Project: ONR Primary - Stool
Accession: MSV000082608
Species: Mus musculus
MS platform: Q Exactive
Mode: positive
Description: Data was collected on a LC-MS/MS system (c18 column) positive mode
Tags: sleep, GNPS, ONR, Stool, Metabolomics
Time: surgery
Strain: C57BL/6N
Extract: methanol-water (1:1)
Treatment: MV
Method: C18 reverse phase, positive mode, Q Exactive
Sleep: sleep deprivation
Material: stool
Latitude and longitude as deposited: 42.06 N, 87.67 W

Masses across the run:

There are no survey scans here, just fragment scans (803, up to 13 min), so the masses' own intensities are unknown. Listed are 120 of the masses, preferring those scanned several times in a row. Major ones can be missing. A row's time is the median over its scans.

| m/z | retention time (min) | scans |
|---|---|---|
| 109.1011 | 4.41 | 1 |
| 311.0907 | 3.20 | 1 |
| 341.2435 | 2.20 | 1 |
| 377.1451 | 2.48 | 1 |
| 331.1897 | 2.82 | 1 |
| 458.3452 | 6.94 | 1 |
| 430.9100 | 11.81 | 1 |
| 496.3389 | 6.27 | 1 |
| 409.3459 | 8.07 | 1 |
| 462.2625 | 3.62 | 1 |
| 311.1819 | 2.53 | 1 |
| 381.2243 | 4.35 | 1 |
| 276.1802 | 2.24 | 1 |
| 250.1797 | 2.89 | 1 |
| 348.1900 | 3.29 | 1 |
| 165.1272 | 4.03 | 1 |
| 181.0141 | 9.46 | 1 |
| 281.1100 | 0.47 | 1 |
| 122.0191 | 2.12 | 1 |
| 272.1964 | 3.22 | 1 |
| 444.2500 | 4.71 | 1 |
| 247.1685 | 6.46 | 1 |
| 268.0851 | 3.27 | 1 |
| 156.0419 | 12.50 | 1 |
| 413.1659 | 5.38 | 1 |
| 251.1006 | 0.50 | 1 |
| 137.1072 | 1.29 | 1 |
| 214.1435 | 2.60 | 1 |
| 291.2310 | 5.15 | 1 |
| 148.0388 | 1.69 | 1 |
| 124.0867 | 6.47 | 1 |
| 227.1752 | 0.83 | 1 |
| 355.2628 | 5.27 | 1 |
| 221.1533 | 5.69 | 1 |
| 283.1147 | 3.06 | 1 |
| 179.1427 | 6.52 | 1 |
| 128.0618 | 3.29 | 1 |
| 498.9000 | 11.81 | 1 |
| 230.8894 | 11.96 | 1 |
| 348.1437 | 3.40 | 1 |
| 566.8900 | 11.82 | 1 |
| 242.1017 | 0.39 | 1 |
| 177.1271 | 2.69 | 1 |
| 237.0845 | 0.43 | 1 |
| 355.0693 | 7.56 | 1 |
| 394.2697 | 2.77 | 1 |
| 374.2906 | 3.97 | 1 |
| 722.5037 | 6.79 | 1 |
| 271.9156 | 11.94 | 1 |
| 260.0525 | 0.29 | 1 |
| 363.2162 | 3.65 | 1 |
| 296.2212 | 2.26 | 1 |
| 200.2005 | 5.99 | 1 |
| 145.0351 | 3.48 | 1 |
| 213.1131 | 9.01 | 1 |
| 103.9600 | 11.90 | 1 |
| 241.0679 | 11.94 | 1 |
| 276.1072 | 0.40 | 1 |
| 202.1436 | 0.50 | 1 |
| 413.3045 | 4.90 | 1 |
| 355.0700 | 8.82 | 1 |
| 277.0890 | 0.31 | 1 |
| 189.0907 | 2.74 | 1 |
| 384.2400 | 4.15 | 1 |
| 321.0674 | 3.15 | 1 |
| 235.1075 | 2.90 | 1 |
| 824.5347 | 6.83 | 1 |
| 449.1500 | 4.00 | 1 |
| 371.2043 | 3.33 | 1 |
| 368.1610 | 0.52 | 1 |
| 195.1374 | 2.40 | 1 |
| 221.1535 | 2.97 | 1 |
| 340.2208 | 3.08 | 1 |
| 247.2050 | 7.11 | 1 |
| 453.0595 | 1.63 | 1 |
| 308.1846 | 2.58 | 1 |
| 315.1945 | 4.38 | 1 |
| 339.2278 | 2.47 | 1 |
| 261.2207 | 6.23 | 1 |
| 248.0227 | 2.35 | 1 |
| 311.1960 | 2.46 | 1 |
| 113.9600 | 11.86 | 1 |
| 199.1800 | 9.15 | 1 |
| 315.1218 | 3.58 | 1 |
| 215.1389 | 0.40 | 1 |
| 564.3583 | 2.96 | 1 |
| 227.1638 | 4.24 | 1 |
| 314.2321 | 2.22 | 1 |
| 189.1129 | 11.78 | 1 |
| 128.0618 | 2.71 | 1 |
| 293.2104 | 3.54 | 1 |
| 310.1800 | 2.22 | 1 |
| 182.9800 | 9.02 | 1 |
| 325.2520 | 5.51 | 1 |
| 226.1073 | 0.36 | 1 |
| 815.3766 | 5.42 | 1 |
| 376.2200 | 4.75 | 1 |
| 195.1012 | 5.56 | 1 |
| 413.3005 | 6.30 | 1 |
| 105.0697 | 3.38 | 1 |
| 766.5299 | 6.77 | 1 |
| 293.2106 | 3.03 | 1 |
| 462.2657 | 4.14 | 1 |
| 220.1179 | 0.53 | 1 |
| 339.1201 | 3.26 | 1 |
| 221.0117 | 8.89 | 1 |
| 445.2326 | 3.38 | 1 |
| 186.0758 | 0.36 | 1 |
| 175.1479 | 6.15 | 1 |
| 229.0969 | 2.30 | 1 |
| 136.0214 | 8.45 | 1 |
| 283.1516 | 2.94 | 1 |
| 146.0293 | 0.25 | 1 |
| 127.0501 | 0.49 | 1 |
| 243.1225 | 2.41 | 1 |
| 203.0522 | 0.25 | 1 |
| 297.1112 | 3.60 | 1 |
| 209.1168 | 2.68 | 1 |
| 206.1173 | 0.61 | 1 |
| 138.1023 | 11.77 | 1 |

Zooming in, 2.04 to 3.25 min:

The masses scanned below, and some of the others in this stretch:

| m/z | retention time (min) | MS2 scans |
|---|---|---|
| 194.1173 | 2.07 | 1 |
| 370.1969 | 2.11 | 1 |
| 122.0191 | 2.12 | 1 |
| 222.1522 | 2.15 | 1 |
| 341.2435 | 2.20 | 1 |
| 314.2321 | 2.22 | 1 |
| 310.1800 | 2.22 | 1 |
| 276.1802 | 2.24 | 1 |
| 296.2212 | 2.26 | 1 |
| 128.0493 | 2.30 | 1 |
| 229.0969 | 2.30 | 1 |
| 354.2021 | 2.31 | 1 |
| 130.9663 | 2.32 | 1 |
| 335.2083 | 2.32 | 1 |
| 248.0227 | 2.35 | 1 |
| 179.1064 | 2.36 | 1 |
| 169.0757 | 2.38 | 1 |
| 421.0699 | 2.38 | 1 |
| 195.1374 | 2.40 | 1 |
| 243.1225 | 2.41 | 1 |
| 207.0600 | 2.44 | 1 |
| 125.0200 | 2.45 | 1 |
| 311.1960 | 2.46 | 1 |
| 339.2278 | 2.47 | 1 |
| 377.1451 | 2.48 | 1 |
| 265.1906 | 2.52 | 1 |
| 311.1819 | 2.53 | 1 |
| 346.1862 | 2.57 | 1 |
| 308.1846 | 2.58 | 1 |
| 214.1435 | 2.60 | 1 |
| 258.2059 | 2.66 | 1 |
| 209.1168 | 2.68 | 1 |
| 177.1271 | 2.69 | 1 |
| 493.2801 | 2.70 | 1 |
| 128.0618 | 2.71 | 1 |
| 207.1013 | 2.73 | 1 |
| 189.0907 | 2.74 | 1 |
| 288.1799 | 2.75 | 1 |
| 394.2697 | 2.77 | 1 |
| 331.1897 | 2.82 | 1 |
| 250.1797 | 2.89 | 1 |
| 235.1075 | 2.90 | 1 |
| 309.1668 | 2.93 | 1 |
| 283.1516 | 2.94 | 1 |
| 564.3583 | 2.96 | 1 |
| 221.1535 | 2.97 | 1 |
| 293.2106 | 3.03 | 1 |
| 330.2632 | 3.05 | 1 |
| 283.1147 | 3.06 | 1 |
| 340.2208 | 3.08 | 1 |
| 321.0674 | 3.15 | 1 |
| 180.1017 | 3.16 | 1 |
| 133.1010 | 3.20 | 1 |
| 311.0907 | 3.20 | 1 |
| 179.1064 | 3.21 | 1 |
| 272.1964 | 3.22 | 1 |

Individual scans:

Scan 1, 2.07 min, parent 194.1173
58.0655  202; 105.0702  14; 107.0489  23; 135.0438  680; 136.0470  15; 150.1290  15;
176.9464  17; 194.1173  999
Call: [M]+ of C11H16NO2; a weak lead is (4-carboxyphenyl)methyl-trimethylazanium, C[N+](C)(C)Cc1ccc(C(=O)O)cc1 or something close to it.
Candidates for C11H16NO2 [M]+, with the chance of each:
  (4-carboxyphenyl)methyl-trimethylazanium, C[N+](C)(C)Cc1ccc(C(=O)O)cc1, p=0.50
  (3-carboxyphenyl)methyl-trimethylazanium, C[N+](C)(C)Cc1cccc(C(=O)O)c1, p=0.06
  none of these, p=0.44
Assigned peaks:
  58.0655: C3H8N+
  135.0438: C8H7O2+
  194.1173: C11H16NO2+ (precursor)

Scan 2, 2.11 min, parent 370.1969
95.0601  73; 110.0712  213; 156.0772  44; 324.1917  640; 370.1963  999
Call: C17H28N3O6+; most likely C17H27N3O6 as [M+H]+. No structure assigned. Likely class: Carboxylic acids and derivatives.
Candidates for C17H27N3O6 [M+H]+, with the chance of each:
  O=C(O)CCCCCCCCC(O)C(=O)NC(Cc1cnc[nH]1)C(=O)O (in silico), p=0.09
  O=C(O)CCCCCCCC(O)CC(=O)NC(Cc1cnc[nH]1)C(=O)O (in silico), p=0.05
  none of these, p=0.86
Assigned peaks:
  95.0601: C5H7N2+
  110.0712: C5H8N3+
  156.0772: C6H10N3O2+
  324.1917: C16H26N3O4+
  370.1963: C17H28N3O6+ (precursor)

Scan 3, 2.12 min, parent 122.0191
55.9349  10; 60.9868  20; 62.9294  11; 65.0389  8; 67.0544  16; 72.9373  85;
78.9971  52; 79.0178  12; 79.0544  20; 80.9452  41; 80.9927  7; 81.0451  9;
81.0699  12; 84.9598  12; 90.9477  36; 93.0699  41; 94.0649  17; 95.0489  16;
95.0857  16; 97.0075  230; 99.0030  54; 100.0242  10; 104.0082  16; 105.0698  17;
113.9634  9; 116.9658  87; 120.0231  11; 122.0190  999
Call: No confident match or formula.

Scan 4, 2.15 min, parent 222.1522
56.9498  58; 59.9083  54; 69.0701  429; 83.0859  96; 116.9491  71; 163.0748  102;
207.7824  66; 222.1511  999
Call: Tentative formulas, best first: C10H24NO2S+, score 0.15.

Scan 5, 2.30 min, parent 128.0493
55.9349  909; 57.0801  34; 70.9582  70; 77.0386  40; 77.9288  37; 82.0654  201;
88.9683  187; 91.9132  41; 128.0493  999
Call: Tentative composition C9H6N+. This ion alone may not settle the call. Some main peaks are unassigned, so the spectrum may be mixed.

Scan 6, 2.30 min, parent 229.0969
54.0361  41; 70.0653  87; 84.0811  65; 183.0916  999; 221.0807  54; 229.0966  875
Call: C13H13N2O2+; most likely C13H12N2O2 as [M+H]+. No structure assigned.
Assigned peaks:
  70.0653: C4H8N+
  183.0916: C12H11N2+
  229.0966: C13H13N2O2+ (precursor)

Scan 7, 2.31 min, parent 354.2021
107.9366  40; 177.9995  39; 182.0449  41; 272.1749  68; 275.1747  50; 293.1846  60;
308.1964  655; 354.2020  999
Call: Precursor loses CH2O2 to 308.1964. Tentative formulas, best first: C17H28N3O5+, score 0.87. If right, neutral C17H27N3O5, [M+H]+. If C17H28N3O5+: assigned product ions: 308.1964 C16H26N3O3+, 293.1846 C16H25N2O3+, 275.1747 C16H23N2O2+, 272.1749 C16H22N3O+, 182.0449 C8H8NO4+.

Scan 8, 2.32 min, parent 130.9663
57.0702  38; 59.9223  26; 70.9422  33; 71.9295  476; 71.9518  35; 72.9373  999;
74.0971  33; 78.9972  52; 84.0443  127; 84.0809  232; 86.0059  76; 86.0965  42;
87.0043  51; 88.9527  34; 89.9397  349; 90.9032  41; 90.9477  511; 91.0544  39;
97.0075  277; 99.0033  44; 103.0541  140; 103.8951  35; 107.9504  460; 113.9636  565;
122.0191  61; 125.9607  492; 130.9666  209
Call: Reads as inorganic or metal-containing ion.

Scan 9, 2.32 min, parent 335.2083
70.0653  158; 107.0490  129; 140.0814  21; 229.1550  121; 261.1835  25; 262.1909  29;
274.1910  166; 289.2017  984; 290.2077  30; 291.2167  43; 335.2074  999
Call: Fragments with one fitting formula: 107.0490 C7H7O+, 70.0653 C4H8N+. Commonly read as 70.0653 (proline immonium), though other structures fit. Tentative formulas, best first: C17H27N4O3+, score 0.20.

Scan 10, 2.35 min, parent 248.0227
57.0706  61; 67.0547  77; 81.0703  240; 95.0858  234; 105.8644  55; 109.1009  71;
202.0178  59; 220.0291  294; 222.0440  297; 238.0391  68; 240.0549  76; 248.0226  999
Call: Probably not a sample metabolite as such: calcium adduct ion, CaC10H10NO4+. A better scan would help confirm this.

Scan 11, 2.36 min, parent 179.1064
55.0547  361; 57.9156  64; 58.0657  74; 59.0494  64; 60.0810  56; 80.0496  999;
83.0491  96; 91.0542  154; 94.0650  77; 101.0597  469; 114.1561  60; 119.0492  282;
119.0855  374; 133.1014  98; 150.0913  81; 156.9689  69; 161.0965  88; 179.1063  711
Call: The ion is C11H15O2+.
Assigned peaks:
  55.0547: C4H7+
  59.0494: C3H7O+
  83.0491: C5H7O+
  91.0542: C7H7+
  101.0597: C5H9O2+
  119.0492: C8H7O+
  119.0855: C9H11+
  133.1014: C10H13+
  161.0965: C11H13O+
  179.1063: C11H15O2+ (precursor)

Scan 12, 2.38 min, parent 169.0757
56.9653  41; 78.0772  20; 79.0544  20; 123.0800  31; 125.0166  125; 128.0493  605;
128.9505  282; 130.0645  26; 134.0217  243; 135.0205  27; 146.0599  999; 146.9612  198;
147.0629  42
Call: Probably not a sample metabolite as such: calcium adduct ion, CaC5H13N4+.

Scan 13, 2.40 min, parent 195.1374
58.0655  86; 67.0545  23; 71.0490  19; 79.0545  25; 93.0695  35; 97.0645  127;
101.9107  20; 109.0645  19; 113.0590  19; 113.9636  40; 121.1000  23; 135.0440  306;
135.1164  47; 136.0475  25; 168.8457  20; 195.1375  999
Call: The ion is C12H19O2+.

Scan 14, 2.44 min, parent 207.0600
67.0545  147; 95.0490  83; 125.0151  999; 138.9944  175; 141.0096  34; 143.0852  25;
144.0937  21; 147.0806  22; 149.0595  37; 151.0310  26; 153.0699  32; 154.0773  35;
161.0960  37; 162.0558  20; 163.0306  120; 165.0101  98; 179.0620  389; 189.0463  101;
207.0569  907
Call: Fragments with one fitting formula: 95.0490 C6H7O+, 67.0545 C5H7+.

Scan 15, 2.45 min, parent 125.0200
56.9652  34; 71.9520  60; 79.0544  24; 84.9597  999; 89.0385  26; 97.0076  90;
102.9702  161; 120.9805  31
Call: Reads as inorganic or metal-containing ion.

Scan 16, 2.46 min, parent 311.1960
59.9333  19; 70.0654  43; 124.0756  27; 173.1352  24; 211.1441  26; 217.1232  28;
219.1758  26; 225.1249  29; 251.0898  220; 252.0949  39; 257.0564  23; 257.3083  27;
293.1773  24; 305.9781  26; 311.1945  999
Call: Tentative composition C16H27N2O4+. A better scan would help confirm this.

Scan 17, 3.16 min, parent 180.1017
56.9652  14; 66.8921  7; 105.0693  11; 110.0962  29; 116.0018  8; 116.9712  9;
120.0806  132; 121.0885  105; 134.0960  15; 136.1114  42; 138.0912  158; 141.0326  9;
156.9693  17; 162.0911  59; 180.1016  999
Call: The ion is C10H14NO2+.
Assigned peaks:
  105.0693: C8H9+
  110.0962: C7H12N+
  120.0806: C8H10N+
  121.0885: C8H11N+•
  134.0960: C9H12N+
  136.1114: C9H14N+
  138.0912: C8H12NO+
  162.0911: C10H12NO+
  180.1016: C10H14NO2+ (precursor)

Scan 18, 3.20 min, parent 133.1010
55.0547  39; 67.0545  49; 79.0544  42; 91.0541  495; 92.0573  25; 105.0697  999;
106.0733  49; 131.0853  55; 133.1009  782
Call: The ion is C10H13+.
Assigned peaks:
  67.0545: C5H7+
  79.0544: C6H7+
  91.0541: C7H7+
  105.0697: C8H9+
  133.1009: C10H13+ (precursor)

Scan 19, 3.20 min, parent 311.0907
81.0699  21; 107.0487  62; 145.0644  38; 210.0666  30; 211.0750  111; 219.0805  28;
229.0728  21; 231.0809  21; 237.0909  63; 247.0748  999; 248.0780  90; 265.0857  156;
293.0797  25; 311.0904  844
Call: C18H15O5+; most likely C18H14O5 as [M+H]+. No structure assigned.
Assigned peaks:
  107.0487: C7H7O+
  211.0750: C14H11O2+
  237.0909: C16H13O2+
  247.0748: C17H11O2+
  265.0857: C17H13O3+
  311.0904: C18H15O5+ (precursor)

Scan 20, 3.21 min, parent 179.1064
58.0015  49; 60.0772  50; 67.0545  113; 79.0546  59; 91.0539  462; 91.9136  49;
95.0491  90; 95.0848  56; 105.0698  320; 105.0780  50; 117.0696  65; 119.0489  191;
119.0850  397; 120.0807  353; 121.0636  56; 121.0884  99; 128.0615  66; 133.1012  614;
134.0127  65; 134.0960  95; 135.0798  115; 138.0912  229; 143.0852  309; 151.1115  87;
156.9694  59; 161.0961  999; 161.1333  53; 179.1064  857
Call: C11H15O2+ fits the precursor's mass; [M+H]+ of C11H14O2. Structure not assigned.
Assigned peaks:
  67.0545: C5H7+
  79.0546: C6H7+
  91.0539: C7H7+
  95.0491: C6H7O+
  95.0848: C7H11+
  105.0698: C8H9+
  117.0696: C9H9+
  119.0489: C8H7O+
  119.0850: C9H11+
  133.1012: C10H13+
  135.0798: C9H11O+
  143.0852: C11H11+
  151.1115: C10H15O+
  161.0961: C11H13O+
  179.1064: C11H15O2+ (precursor)

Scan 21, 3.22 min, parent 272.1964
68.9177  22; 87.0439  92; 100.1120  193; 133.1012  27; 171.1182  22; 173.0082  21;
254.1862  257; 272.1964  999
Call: Tentative composition C13H26N3O3+.
Assigned peaks:
  87.0439: C4H7O2+
  100.1120: C6H14N+
  133.1012: C10H13+
  254.1862: C13H24N3O2+
  272.1964: C13H26N3O3+ (precursor)

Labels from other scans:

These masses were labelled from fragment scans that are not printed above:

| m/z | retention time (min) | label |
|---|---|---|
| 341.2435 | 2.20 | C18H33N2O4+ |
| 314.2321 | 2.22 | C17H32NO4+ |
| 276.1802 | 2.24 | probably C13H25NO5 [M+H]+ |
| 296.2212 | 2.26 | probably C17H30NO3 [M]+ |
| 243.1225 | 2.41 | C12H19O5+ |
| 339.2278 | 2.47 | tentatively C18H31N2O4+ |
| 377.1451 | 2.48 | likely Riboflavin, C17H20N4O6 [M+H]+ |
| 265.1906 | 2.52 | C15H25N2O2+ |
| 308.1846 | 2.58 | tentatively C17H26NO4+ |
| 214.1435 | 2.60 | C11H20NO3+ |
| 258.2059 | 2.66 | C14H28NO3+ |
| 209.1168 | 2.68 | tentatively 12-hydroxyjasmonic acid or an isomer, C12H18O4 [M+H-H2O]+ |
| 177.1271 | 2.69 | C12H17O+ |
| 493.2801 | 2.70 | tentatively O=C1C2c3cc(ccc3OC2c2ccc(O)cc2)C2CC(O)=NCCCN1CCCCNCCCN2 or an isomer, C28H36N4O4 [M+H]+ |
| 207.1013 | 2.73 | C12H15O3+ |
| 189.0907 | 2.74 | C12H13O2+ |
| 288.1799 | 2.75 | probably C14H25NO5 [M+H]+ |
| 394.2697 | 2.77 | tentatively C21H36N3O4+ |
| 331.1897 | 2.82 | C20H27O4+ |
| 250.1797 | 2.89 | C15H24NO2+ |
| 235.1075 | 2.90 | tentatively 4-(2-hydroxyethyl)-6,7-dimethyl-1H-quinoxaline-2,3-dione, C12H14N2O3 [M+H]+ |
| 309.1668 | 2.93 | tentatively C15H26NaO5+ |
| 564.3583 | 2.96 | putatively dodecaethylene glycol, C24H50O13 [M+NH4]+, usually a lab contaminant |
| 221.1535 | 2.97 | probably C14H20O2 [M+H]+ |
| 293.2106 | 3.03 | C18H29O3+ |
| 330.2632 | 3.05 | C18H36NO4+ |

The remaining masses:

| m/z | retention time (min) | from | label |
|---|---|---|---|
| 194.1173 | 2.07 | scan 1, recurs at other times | tentatively (4-carboxyphenyl)methyl-trimethylazanium or an isomer, C11H16NO2 [M]+, usually a lab contaminant (perhaps background, or a peak's tail) |
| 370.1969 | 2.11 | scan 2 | probably C17H27N3O6 [M+H]+ |
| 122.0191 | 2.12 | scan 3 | unlabelled |
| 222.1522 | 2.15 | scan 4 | unlabelled |
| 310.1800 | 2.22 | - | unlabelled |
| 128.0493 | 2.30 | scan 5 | tentatively C9H6N+ (the spectrum may be mixed) |
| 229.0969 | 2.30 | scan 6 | probably C13H12N2O2 [M+H]+ |
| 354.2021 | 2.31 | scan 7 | unlabelled |
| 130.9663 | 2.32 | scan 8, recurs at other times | probably an inorganic or metal-containing ion (perhaps background, or a peak's tail) |
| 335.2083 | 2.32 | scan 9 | unlabelled |
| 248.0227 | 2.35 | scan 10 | probably a calcium adduct ion |
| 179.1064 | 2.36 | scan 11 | C11H15O2+ |
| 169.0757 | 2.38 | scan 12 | probably a calcium adduct ion |
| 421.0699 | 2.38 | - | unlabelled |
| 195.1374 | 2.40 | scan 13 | probably C12H19O2+ |
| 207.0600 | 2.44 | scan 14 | unlabelled |
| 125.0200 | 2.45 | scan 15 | probably an inorganic or metal-containing ion |
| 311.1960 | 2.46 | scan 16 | tentatively C16H27N2O4+ |
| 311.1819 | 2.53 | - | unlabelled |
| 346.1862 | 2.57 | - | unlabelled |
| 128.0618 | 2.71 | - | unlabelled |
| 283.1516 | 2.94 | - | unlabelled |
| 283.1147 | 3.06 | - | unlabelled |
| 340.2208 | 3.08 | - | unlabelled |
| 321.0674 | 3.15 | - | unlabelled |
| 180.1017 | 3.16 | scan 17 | C10H14NO2+ |
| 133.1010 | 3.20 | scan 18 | C10H13+ |
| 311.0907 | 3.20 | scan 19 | probably C18H14O5 [M+H]+ |
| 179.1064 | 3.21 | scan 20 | probably C11H14O2 [M+H]+ |
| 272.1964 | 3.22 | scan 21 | tentatively C13H26N3O3+ |